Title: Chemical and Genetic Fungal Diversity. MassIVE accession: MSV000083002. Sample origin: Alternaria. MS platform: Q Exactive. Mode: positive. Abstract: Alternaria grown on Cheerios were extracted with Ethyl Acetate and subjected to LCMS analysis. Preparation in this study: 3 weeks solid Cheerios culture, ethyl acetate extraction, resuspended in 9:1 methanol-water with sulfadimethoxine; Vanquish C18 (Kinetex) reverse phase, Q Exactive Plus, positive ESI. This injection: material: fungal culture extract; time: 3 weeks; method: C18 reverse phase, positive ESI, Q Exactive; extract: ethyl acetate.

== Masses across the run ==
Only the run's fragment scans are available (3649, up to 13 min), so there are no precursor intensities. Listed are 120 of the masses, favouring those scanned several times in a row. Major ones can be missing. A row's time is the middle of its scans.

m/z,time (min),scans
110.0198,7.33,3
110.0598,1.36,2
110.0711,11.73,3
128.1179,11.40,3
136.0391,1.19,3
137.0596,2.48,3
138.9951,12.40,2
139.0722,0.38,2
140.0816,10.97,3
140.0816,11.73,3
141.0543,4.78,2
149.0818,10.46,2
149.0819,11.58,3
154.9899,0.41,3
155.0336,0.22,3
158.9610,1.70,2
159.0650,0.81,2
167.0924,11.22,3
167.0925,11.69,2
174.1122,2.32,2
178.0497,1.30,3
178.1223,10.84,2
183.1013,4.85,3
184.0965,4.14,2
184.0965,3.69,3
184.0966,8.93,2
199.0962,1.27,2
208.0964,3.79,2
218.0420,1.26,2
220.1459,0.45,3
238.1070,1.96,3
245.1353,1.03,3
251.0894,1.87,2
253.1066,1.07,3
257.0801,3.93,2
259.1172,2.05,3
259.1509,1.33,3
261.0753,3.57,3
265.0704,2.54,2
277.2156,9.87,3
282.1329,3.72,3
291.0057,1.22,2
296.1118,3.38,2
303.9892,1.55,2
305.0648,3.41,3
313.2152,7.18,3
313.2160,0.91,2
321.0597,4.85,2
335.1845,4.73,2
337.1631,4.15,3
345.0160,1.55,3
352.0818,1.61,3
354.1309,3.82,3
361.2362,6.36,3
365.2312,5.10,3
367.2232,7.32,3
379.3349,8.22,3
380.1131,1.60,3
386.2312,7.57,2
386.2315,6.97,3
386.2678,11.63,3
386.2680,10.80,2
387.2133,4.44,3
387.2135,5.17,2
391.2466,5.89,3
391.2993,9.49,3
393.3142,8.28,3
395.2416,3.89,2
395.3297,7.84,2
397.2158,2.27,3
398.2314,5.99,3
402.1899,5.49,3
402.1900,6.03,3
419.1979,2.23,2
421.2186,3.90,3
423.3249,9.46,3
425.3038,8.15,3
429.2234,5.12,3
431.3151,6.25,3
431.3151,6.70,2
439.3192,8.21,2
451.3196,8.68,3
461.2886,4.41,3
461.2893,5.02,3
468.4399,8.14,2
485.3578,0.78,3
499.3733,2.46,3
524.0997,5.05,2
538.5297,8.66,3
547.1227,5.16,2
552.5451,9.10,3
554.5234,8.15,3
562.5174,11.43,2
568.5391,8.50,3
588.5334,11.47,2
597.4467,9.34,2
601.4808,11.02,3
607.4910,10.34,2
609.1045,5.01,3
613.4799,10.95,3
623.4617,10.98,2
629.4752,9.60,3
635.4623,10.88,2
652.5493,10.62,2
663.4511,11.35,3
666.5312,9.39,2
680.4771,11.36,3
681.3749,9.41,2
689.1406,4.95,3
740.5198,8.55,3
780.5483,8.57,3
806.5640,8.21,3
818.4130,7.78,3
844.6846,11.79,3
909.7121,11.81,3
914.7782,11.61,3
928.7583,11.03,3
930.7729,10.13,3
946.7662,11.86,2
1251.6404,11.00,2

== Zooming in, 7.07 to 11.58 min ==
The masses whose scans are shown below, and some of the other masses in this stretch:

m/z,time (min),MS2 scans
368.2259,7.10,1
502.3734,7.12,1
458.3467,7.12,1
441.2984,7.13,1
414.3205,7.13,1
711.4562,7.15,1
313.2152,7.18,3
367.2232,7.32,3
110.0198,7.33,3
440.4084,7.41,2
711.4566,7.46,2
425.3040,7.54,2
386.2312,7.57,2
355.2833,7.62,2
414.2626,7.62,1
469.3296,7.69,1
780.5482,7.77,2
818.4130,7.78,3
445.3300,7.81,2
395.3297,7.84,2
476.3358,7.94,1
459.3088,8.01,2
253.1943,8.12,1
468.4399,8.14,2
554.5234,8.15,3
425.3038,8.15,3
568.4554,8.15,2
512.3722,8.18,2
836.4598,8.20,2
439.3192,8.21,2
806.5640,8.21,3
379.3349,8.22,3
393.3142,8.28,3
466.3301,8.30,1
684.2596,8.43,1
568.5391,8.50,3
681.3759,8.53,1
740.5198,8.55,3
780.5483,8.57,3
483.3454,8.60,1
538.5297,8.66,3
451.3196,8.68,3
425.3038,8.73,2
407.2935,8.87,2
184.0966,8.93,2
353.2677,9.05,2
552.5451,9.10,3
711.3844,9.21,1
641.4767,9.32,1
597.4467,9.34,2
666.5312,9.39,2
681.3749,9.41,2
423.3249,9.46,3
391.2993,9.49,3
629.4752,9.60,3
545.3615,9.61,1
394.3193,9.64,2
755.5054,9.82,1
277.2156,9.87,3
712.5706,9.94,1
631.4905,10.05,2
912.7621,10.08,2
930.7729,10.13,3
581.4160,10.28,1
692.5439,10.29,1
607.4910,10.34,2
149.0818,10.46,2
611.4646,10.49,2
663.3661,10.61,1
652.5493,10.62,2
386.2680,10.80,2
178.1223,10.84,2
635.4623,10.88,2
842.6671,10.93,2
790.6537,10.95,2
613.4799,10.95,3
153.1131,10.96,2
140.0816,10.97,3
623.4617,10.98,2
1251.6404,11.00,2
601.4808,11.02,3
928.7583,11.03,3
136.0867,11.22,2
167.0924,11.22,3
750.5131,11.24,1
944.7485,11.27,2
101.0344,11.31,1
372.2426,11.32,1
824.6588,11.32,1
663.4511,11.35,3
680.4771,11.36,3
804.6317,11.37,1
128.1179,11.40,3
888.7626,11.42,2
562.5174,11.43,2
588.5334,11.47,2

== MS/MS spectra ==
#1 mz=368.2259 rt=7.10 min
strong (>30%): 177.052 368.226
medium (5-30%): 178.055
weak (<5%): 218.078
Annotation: Best ion formula, uncertain: C22H32NaO3+. The selected precursor is its M+1 isotope peak.

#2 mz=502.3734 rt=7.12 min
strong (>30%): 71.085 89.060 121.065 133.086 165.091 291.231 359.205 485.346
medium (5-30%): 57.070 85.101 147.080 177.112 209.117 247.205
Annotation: Ion C27H52NO7+, likely [M+NH4]+ of C27H48O7; structure open. Likely class: Benzene and substituted derivatives.
Possible structures for C27H48O7 [M+NH4]+ (probability):
CCCCCCC(C)(C)c1ccc(OCCOCCOCCOCCOCCOCCO)cc1 0.21
CCCCCCCCCc1ccc(OCCOCCOCCOCCOCCOCCO)cc1 0.14
not listed 0.65
Peaks:
485.346: C27H49O7+ (NH3 lost)
359.205: C18H31O7+
247.205: C17H27O+
209.117: C12H17O3+
165.091: C10H13O2+
147.080: C10H11O+
121.065: C8H9O+
85.101: C6H13+
71.085: C5H11+
57.070: C4H9+

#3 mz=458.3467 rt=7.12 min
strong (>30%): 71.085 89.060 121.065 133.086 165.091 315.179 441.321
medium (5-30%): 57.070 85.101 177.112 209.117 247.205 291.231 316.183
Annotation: Ion C25H48NO6+, likely [M+NH4]+ of C25H44O6; structure open. Likely class: Benzene and substituted derivatives.
Possible structures for C25H44O6 [M+NH4]+ (probability):
CCCCCCC(C)(C)c1ccc(OCCOCCOCCOCCOCCO)cc1 0.28
CCCCCCCCCc1ccc(OCCOCCOCCOCCOCCO)cc1 0.14
not listed 0.58
Peaks:
441.321: C25H45O6+ (NH3 lost)
315.179: C16H27O6+
247.205: C17H27O+
209.117: C12H17O3+
165.091: C10H13O2+
121.065: C8H9O+
85.101: C6H13+
71.085: C5H11+
57.070: C4H9+

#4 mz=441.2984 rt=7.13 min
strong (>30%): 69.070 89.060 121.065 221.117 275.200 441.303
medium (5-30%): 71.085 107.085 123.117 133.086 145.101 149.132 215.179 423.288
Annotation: The ion is C28H41O4+. A better scan would help confirm this.
Peaks:
441.303: C28H41O4+ (precursor)
423.288: C28H39O3+ (H2O lost)
275.200: C18H27O2+
221.117: C13H17O3+
215.179: C16H23+
149.132: C11H17+
145.101: C11H13+
123.117: C9H15+
121.065: C8H9O+
107.085: C8H11+
71.085: C5H11+
69.070: C5H9+

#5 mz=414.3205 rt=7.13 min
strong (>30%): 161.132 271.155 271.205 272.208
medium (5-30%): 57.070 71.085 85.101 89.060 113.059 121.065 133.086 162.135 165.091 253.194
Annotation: The ion is C23H44NO5+. A better scan would help confirm this.

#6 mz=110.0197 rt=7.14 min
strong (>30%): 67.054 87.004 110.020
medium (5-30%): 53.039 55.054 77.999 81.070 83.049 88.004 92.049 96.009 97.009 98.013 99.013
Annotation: Likely inorganic or metal-containing ion. A better scan would help confirm this.

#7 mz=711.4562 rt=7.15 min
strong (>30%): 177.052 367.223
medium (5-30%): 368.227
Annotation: Best ion formula, uncertain: C44H64NaO6+. Likely class: Prenol lipids.
Peaks:
367.223: C22H32NaO3+
177.052: C8H10NaO3+

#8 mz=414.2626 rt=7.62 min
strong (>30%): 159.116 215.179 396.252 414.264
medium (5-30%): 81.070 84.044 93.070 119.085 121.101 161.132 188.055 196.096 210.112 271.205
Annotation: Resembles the [M+H]+ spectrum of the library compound (CC=CC1C(C)=CC2CCC(C)CC2C1(C)C(=O)c1c(O)c(CO)n(C)c1O, m/z 388.2482); the precursor differs by +C2H2. Formula C25H35NO4, [M+H]+. The link is tentative.
Peaks:
414.264: C25H36NO4+ (precursor)
396.252: C25H34NO3+ (H2O lost)
215.179: C16H23+
210.112: C11H16NO3+
196.096: C10H14NO3+
161.132: C12H17+
159.116: C12H15+
119.085: C9H11+
93.070: C7H9+
84.044: C4H6NO+
81.070: C6H9+

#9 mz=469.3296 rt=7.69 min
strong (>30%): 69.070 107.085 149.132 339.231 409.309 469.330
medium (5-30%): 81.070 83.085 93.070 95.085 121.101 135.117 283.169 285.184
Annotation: The ion is C30H45O4+.
Peaks:
469.330: C30H45O4+ (precursor)
409.309: C28H41O2+ (C2H4O2 lost)
339.231: C23H31O2+
285.184: C19H25O2+
283.169: C19H23O2+
149.132: C11H17+
135.117: C10H15+
107.085: C8H11+
95.085: C7H11+
93.070: C7H9+
83.085: C6H11+
81.070: C6H9+
69.070: C5H9+

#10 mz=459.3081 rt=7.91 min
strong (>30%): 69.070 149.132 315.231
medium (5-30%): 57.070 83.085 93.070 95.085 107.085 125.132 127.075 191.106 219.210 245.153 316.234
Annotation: Tentatively Chaxine B, CC(C)C(C)C=CC(C)C1CCC2C(=CC(=O)OC3(C)CCC(O)CC3=O)C(=O)CCC21C or a related isomer (C28H42O5, [M+H]+). Likely class: Prenol lipids.
Possible structures for C28H42O5 [M+H]+ (probability):
Chaxine B, CC(C)C(C)C=CC(C)C1CCC2C(=CC(=O)OC3(C)CCC(O)CC3=O)C(=O)CCC21C 0.41
CC(C)C(C)C=CC(C)C1CCC2C(=CC(=O)OC3CCC(C)(O)C(=O)C3)C(=O)CCC21C 0.16
not listed 0.43
Peaks:
315.231: C21H31O2+
245.153: C16H21O2+
219.210: C16H27+
191.106: C12H15O2+
149.132: C11H17+
127.075: C7H11O2+
125.132: C9H17+
107.085: C8H11+
95.085: C7H11+
93.070: C7H9+
83.085: C6H11+
69.070: C5H9+
57.070: C4H9+

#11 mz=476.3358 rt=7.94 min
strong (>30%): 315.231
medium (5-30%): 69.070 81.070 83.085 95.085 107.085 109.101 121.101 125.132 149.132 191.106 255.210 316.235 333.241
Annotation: Appears at about the same time as scan 10, and together they fit one molecule, C28H42O5, as [M+H]+ there and [M+NH4]+ here. The ion is then C28H46NO5+.
Peaks:
333.241: C21H33O3+
315.231: C21H31O2+
255.210: C19H27+
191.106: C12H15O2+
149.132: C11H17+
125.132: C9H17+
109.101: C8H13+
107.085: C8H11+
95.085: C7H11+
83.085: C6H11+
81.070: C6H9+
69.070: C5H9+

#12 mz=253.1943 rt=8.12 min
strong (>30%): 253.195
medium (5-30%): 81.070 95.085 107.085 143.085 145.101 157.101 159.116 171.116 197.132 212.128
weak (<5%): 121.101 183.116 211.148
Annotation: The ion is C19H25+.
Possible structures (probability):
Dehydroepiandrosterone, CC12CCC3C(CC=C4CC(O)CCC43C)C1CCC2=O as [M+H-2H2O]+ 0.22
Cc1ccc2c(c1)C(O)CC1C2CCC2(C)CCCC12 as [M+H-H2O]+ 0.03
not listed 0.75
Peaks:
253.195: C19H25+ (precursor)
211.148: C16H19+ (C3H6 lost)
197.132: C15H17+ (C4H8 lost)
183.116: C14H15+ (C5H10 lost)
171.116: C13H15+ (C6H10 lost)
159.116: C12H15+ (C7H10 lost)
157.101: C12H13+ (C7H12 lost)
145.101: C11H13+
143.085: C11H11+
107.085: C8H11+
95.085: C7H11+
81.070: C6H9+

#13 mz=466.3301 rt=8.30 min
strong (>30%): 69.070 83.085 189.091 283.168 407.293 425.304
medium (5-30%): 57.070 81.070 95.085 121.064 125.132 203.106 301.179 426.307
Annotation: Best ion formula, uncertain: C30H44NO3+. This ion alone may not settle the call.
Peaks:
425.304: C28H41O3+ (C2H3N lost)
407.293: C28H39O2+ (C2H5NO lost)
301.179: C19H25O3+
283.168: C19H23O2+
203.106: C13H15O2+
189.091: C12H13O2+
125.132: C9H17+
121.064: C8H9O+
95.085: C7H11+
83.085: C6H11+
81.070: C6H9+
69.070: C5H9+
57.070: C4H9+

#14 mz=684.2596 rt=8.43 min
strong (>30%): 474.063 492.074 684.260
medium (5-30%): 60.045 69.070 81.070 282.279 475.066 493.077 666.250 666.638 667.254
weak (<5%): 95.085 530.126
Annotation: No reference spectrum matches. Candidate ion formulas, none certain: C33H43NNaO13+ 0.36. Losses from the precursor: H2O to 666.250. Low-mass fragments fit 81.070 C6H9+, 69.070 C5H9+, 60.045 C2H6NO+.

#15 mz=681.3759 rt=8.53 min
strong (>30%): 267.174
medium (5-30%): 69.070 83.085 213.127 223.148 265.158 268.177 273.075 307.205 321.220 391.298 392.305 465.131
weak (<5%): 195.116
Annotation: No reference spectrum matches. No confident formula. Low-mass fragments fit 83.085 C6H11+, 69.070 C5H9+.

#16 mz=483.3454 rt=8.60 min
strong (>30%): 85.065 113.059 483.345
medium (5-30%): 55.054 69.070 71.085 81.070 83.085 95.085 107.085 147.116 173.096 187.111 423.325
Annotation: Formula only (level 4): C31H46O4, [M+H]+.
Peaks:
483.345: C31H47O4+ (precursor)
423.325: C29H43O2+ (C2H4O2 lost)
187.111: C13H15O+
173.096: C12H13O+
147.116: C11H15+
113.059: C6H9O2+
107.085: C8H11+
95.085: C7H11+
85.065: C5H9O+
83.085: C6H11+
81.070: C6H9+
71.085: C5H11+
69.070: C5H9+
55.054: C4H7+

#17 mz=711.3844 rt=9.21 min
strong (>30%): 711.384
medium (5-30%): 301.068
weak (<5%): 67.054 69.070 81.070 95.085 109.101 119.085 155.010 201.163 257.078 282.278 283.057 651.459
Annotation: Best ion formula, uncertain: C42H56NaO8+.
Peaks:
711.384: C42H56NaO8+ (precursor)
301.068: C14H14NaO6+
283.057: C14H12NaO5+
257.078: C13H14NaO4+
201.163: C15H21+
119.085: C9H11+
109.101: C8H13+
95.085: C7H11+
81.070: C6H9+
69.070: C5H9+
67.054: C5H7+

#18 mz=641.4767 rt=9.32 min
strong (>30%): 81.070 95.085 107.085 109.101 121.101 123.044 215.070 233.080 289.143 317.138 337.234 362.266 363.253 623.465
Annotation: The ion is C40H65O6+.
Peaks:
623.465: C40H63O5+ (H2O lost)
363.253: C22H35O4+
317.138: C18H21O5+
289.143: C17H21O4+
233.080: C13H13O4+
215.070: C13H11O3+
123.044: C7H7O2+
109.101: C8H13+
107.085: C8H11+
95.085: C7H11+
81.070: C6H9+

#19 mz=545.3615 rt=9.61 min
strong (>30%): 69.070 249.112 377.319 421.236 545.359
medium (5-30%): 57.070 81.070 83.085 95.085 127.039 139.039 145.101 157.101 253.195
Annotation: Best ion formula, uncertain: C36H49O4+.
Peaks:
545.359: C36H49O4+ (precursor)
421.236: C27H33O4+
377.319: C28H41+
253.195: C19H25+
249.112: C14H17O4+
157.101: C12H13+
145.101: C11H13+
139.039: C7H7O3+
127.039: C6H7O3+
95.085: C7H11+
83.085: C6H11+
81.070: C6H9+
69.070: C5H9+
57.070: C4H9+

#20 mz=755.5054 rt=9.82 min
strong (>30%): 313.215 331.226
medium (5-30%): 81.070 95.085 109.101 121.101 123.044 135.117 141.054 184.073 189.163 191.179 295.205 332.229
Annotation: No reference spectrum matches. Candidate ion formulas, none certain: C45H71O9+ 0.10. Low-mass fragments fit 141.054 C7H9O3+, 135.117 C10H15+, 123.044 C7H7O2+, 109.101 C8H13+, 95.085 C7H11+, 81.070 C6H9+.

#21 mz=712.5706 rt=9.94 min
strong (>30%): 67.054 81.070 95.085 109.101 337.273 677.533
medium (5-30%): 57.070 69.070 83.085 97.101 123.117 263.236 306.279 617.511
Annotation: Ion C41H78NO8+, likely [M+NH4]+ of C41H74O8; structure open.
Peaks:
677.533: C41H73O7+ (H2O + NH3 lost)
617.511: C39H69O5+
337.273: C21H37O3+
306.279: C20H36NO+
263.236: C18H31O+
123.117: C9H15+
109.101: C8H13+
97.101: C7H13+
95.085: C7H11+
83.085: C6H11+
81.070: C6H9+
69.070: C5H9+
67.054: C5H7+
57.070: C4H9+

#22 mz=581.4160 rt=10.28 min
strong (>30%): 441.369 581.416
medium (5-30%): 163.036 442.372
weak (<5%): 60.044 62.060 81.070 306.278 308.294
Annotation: The ion is C35H58NaO5+. This ion alone may not settle the call.
Peaks:
581.416: C35H58NaO5+ (precursor)
441.369: C28H50NaO2+
163.036: C7H8NaO3+
81.070: C6H9+

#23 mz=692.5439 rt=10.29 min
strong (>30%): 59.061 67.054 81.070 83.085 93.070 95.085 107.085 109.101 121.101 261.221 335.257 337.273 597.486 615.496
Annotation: Level 4: C41H73NO7 | [M+H]+.
Peaks:
615.496: C39H67O5+ (C2H7NO2 lost)
597.486: C39H65O4+
337.273: C21H37O3+
335.257: C21H35O3+
261.221: C18H29O+
109.101: C8H13+
107.085: C8H11+
95.085: C7H11+
93.070: C7H9+
83.085: C6H11+
81.070: C6H9+
67.054: C5H7+

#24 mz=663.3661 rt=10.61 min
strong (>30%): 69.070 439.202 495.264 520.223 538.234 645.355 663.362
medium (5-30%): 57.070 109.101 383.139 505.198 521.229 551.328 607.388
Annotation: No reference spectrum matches. No confident formula. Losses from the precursor: H2O to 645.355. Low-mass fragments fit 109.101 C8H13+, 69.070 C5H9+, 57.070 C4H9+.

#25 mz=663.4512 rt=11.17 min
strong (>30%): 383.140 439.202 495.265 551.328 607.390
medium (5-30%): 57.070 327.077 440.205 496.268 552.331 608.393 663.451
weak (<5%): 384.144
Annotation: Neutral formula C42H63O4P ([M+H]+); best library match Tris(2,4-di-tert-butylphenyl)phosphate, SMILES CC(C)(C)c1ccc(OP(=O)(Oc2ccc(C(C)(C)C)cc2C(C)(C)C)Oc2ccc(C(C)(C)C)cc2C(C)(C)C)c(C(C)(C)C)c1. No standard was run, so an isomer is possible.
Peaks:
663.451: C42H64O4P+ (precursor)
607.390: C38H56O4P+ (C4H8 lost)
551.328: C34H48O4P+
495.265: C30H40O4P+
439.202: C26H32O4P+
383.140: C22H24O4P+
327.077: C18H16O4P+

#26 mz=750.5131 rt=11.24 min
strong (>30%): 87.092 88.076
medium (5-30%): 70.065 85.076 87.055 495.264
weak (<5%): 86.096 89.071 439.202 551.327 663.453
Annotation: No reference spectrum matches. No confident formula. Low-mass fragments fit 88.076 C4H10NO+, 87.092 C4H11N2+, 87.055 C3H7N2O+, 85.076 C4H9N2+, 70.065 C4H8N+.

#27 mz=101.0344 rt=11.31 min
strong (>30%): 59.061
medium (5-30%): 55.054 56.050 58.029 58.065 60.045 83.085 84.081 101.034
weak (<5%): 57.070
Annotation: Ion C3H5N2O2+, likely [M+H]+ of C3H4N2O2; structure open. Some main peaks are unassigned, so the spectrum may be mixed.

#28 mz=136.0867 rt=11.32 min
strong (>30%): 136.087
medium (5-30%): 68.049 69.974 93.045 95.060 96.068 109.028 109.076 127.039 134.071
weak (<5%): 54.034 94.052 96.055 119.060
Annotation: The ion is C7H10N3+.
Peaks:
136.087: C7H10N3+ (precursor)
119.060: C7H7N2+ (NH3 lost)
109.076: C6H9N2+ (HCN lost)
96.055: C4H6N3+ (C3H4 lost)
95.060: C5H7N2+ (C2H3N lost)
94.052: C5H6N2+•
93.045: C5H5N2+ (C2H5N lost)
68.049: C4H6N+ (C3H4N2 lost)
54.034: C3H4N+ (C4H6N2 lost)

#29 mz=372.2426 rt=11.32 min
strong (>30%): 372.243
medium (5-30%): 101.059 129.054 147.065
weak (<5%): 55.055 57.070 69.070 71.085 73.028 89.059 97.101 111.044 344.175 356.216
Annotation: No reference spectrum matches. No confident formula. Low-mass fragments fit 147.065 C6H11O4+, 129.054 C6H9O3+, 111.044 C6H7O2+, 101.059 C5H9O2+, 97.101 C7H13+, 89.059 C4H9O2+, 73.028 C3H5O2+, 71.085 C5H11+, 69.070 C5H9+, 57.070 C4H9+, 55.055 C4H7+.

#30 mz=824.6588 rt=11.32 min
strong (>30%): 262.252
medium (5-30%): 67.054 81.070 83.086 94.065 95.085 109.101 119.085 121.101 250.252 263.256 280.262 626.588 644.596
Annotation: A weak lead: HexCer 42:3;O3, C48H89NO9, [M+H]+.
Peaks:
644.596: C42H78NO3+
626.588: C42H76NO2+
280.262: C18H34NO+
262.252: C18H32N+
250.252: C17H32N+
119.085: C9H11+
109.101: C8H13+
95.085: C7H11+
94.065: C6H8N+
83.086: C6H11+
81.070: C6H9+
67.054: C5H7+

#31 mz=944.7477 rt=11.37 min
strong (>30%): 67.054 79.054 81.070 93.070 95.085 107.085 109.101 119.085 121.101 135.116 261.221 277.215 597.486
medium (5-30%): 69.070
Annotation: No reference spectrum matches. No confident formula. Low-mass fragments fit 135.116 C10H15+, 119.085 C9H11+, 109.101 C8H13+, 107.085 C8H11+, 95.085 C7H11+, 93.070 C7H9+, 81.070 C6H9+, 79.054 C6H7+, 69.070 C5H9+, 67.054 C5H7+.

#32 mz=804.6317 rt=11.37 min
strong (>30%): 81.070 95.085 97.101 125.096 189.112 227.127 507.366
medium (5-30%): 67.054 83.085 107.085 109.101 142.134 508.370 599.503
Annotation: Best ion formula, uncertain: C48H86NO8+.
Peaks:
599.503: C39H67O4+
507.366: C30H51O6+
227.127: C12H19O4+
189.112: C9H17O4+
125.096: C8H13O+
109.101: C8H13+
107.085: C8H11+
97.101: C7H13+
95.085: C7H11+
83.085: C6H11+
81.070: C6H9+
67.054: C5H7+

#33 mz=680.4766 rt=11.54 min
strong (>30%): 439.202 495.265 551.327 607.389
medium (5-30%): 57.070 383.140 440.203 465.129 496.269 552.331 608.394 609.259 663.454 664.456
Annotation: This mass peaks at the same time as that of scan 25, and the two masses fit one molecule, C42H63O4P, as [M+H]+ there and [M+NH4]+ here. [M+NH4]+ of C42H63O4P, probably Tris(2,4-di-tert-butylphenyl)phosphate, CC(C)(C)c1ccc(OP(=O)(Oc2ccc(C(C)(C)C)cc2C(C)(C)C)Oc2ccc(C(C)(C)C)cc2C(C)(C)C)c(C(C)(C)C)c1. Likely class: Organic phosphoric acids and derivatives.
Possible structures for C42H63O4P [M+NH4]+ (probability):
Tris(2,4-di-tert-butylphenyl)phosphate, CC(C)(C)c1ccc(OP(=O)(Oc2ccc(C(C)(C)C)cc2C(C)(C)C)Oc2ccc(C(C)(C)C)cc2C(C)(C)C)c(C(C)(C)C)c1 0.86
not listed 0.14
Peaks:
663.454: C42H64O4P+ (NH3 lost)
607.389: C38H56O4P+ (C4H11N lost)
551.327: C34H48O4P+
495.265: C30H40O4P+
439.202: C26H32O4P+
383.140: C22H24O4P+
57.070: C4H9+ (*C(C)(C)C)

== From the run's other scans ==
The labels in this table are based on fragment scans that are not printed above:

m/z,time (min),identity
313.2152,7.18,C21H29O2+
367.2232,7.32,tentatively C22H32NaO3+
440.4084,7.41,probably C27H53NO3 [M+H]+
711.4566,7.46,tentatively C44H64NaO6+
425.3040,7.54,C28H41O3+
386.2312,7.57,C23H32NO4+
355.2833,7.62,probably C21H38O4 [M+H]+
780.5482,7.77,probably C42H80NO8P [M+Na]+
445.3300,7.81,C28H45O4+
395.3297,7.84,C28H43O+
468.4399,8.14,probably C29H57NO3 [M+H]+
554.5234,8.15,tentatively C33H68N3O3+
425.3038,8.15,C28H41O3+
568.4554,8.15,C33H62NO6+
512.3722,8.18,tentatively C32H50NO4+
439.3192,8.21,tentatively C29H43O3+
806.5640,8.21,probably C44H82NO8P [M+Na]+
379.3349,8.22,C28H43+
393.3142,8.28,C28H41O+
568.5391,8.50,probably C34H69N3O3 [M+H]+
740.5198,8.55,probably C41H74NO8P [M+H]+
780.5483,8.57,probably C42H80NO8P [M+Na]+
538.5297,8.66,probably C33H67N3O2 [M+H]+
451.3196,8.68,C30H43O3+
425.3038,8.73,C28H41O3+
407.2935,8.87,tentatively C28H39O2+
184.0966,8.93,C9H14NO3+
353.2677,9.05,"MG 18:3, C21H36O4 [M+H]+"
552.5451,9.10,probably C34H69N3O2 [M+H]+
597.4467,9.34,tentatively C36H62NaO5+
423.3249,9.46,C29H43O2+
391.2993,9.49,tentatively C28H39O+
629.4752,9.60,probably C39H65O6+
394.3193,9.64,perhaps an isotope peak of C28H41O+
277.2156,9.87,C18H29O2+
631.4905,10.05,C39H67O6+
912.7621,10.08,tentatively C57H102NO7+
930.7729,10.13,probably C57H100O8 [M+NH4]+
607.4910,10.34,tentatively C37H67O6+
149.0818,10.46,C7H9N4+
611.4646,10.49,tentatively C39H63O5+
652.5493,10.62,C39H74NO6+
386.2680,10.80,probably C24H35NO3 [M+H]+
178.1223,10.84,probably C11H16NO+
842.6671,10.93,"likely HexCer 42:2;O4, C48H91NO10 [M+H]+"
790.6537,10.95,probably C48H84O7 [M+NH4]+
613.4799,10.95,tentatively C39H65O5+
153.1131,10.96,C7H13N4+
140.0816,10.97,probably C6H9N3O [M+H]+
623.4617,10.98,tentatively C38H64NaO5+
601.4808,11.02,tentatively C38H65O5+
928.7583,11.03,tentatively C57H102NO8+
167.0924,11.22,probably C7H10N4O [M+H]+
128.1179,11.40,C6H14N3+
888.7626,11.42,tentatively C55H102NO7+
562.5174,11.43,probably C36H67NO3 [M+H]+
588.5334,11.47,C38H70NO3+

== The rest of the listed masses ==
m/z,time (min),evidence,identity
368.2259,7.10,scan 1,perhaps an isotope peak of C22H32NaO3+
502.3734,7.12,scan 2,probably C27H48O7 [M+NH4]+
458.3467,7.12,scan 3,probably C25H44O6 [M+NH4]+
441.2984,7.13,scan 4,probably C28H41O4+
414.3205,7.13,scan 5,probably C23H44NO5+
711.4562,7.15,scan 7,tentatively C44H64NaO6+
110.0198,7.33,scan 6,probably an inorganic or metal-containing ion
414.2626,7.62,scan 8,probably C25H35NO4 [M+H]+
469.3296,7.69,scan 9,C30H45O4+
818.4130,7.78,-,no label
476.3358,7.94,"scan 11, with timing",probably [M+NH4]+ of the molecule that gives 459.3088 (tentatively Chaxine B or an isomer)
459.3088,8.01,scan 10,"tentatively Chaxine B or an isomer, C28H42O5 [M+H]+"
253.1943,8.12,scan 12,C19H25+
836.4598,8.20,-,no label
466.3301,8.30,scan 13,tentatively C30H44NO3+
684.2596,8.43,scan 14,no label
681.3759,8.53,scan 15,no label
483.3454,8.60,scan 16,probably C31H46O4 [M+H]+
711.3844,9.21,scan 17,tentatively C42H56NaO8+
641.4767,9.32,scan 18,C40H65O6+
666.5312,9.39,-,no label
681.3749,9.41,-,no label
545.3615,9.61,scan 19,tentatively C36H49O4+
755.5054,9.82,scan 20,no label
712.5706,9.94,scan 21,probably C41H74O8 [M+NH4]+
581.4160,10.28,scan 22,probably C35H58NaO5+
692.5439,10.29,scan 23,probably C41H73NO7 [M+H]+
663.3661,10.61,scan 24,no label
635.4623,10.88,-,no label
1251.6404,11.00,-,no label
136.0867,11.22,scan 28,C7H10N3+
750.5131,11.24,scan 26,no label
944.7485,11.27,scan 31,no label
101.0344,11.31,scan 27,probably C3H4N2O2 [M+H]+ (the spectrum may be mixed)
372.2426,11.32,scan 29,no label
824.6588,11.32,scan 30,"tentatively HexCer 42:3;O3, C48H89NO9 [M+H]+"
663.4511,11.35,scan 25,"putatively Tris(2,4-di-tert-butylphenyl)phosphate, C42H63O4P [M+H]+, usually a lab contaminant"
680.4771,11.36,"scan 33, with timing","probably [M+NH4]+ of the molecule that gives 663.4511 (putatively Tris(2,4-di-tert-butylphenyl)phosphate), usually a lab contaminant"
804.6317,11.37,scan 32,tentatively C48H86NO8+

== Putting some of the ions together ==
- At 8.01 min, 2 masses probably come from one molecule, tentatively Chaxine B or an isomer (C28H42O5): 459.3088 [M+H]+ and 476.3358 [M+NH4]+.
- At 11.35 min, 2 masses probably come from one molecule, putatively Tris(2,4-di-tert-butylphenyl)phosphate (C42H63O4P), usually a lab contaminant: 663.4511 [M+H]+ and 680.4771 [M+NH4]+.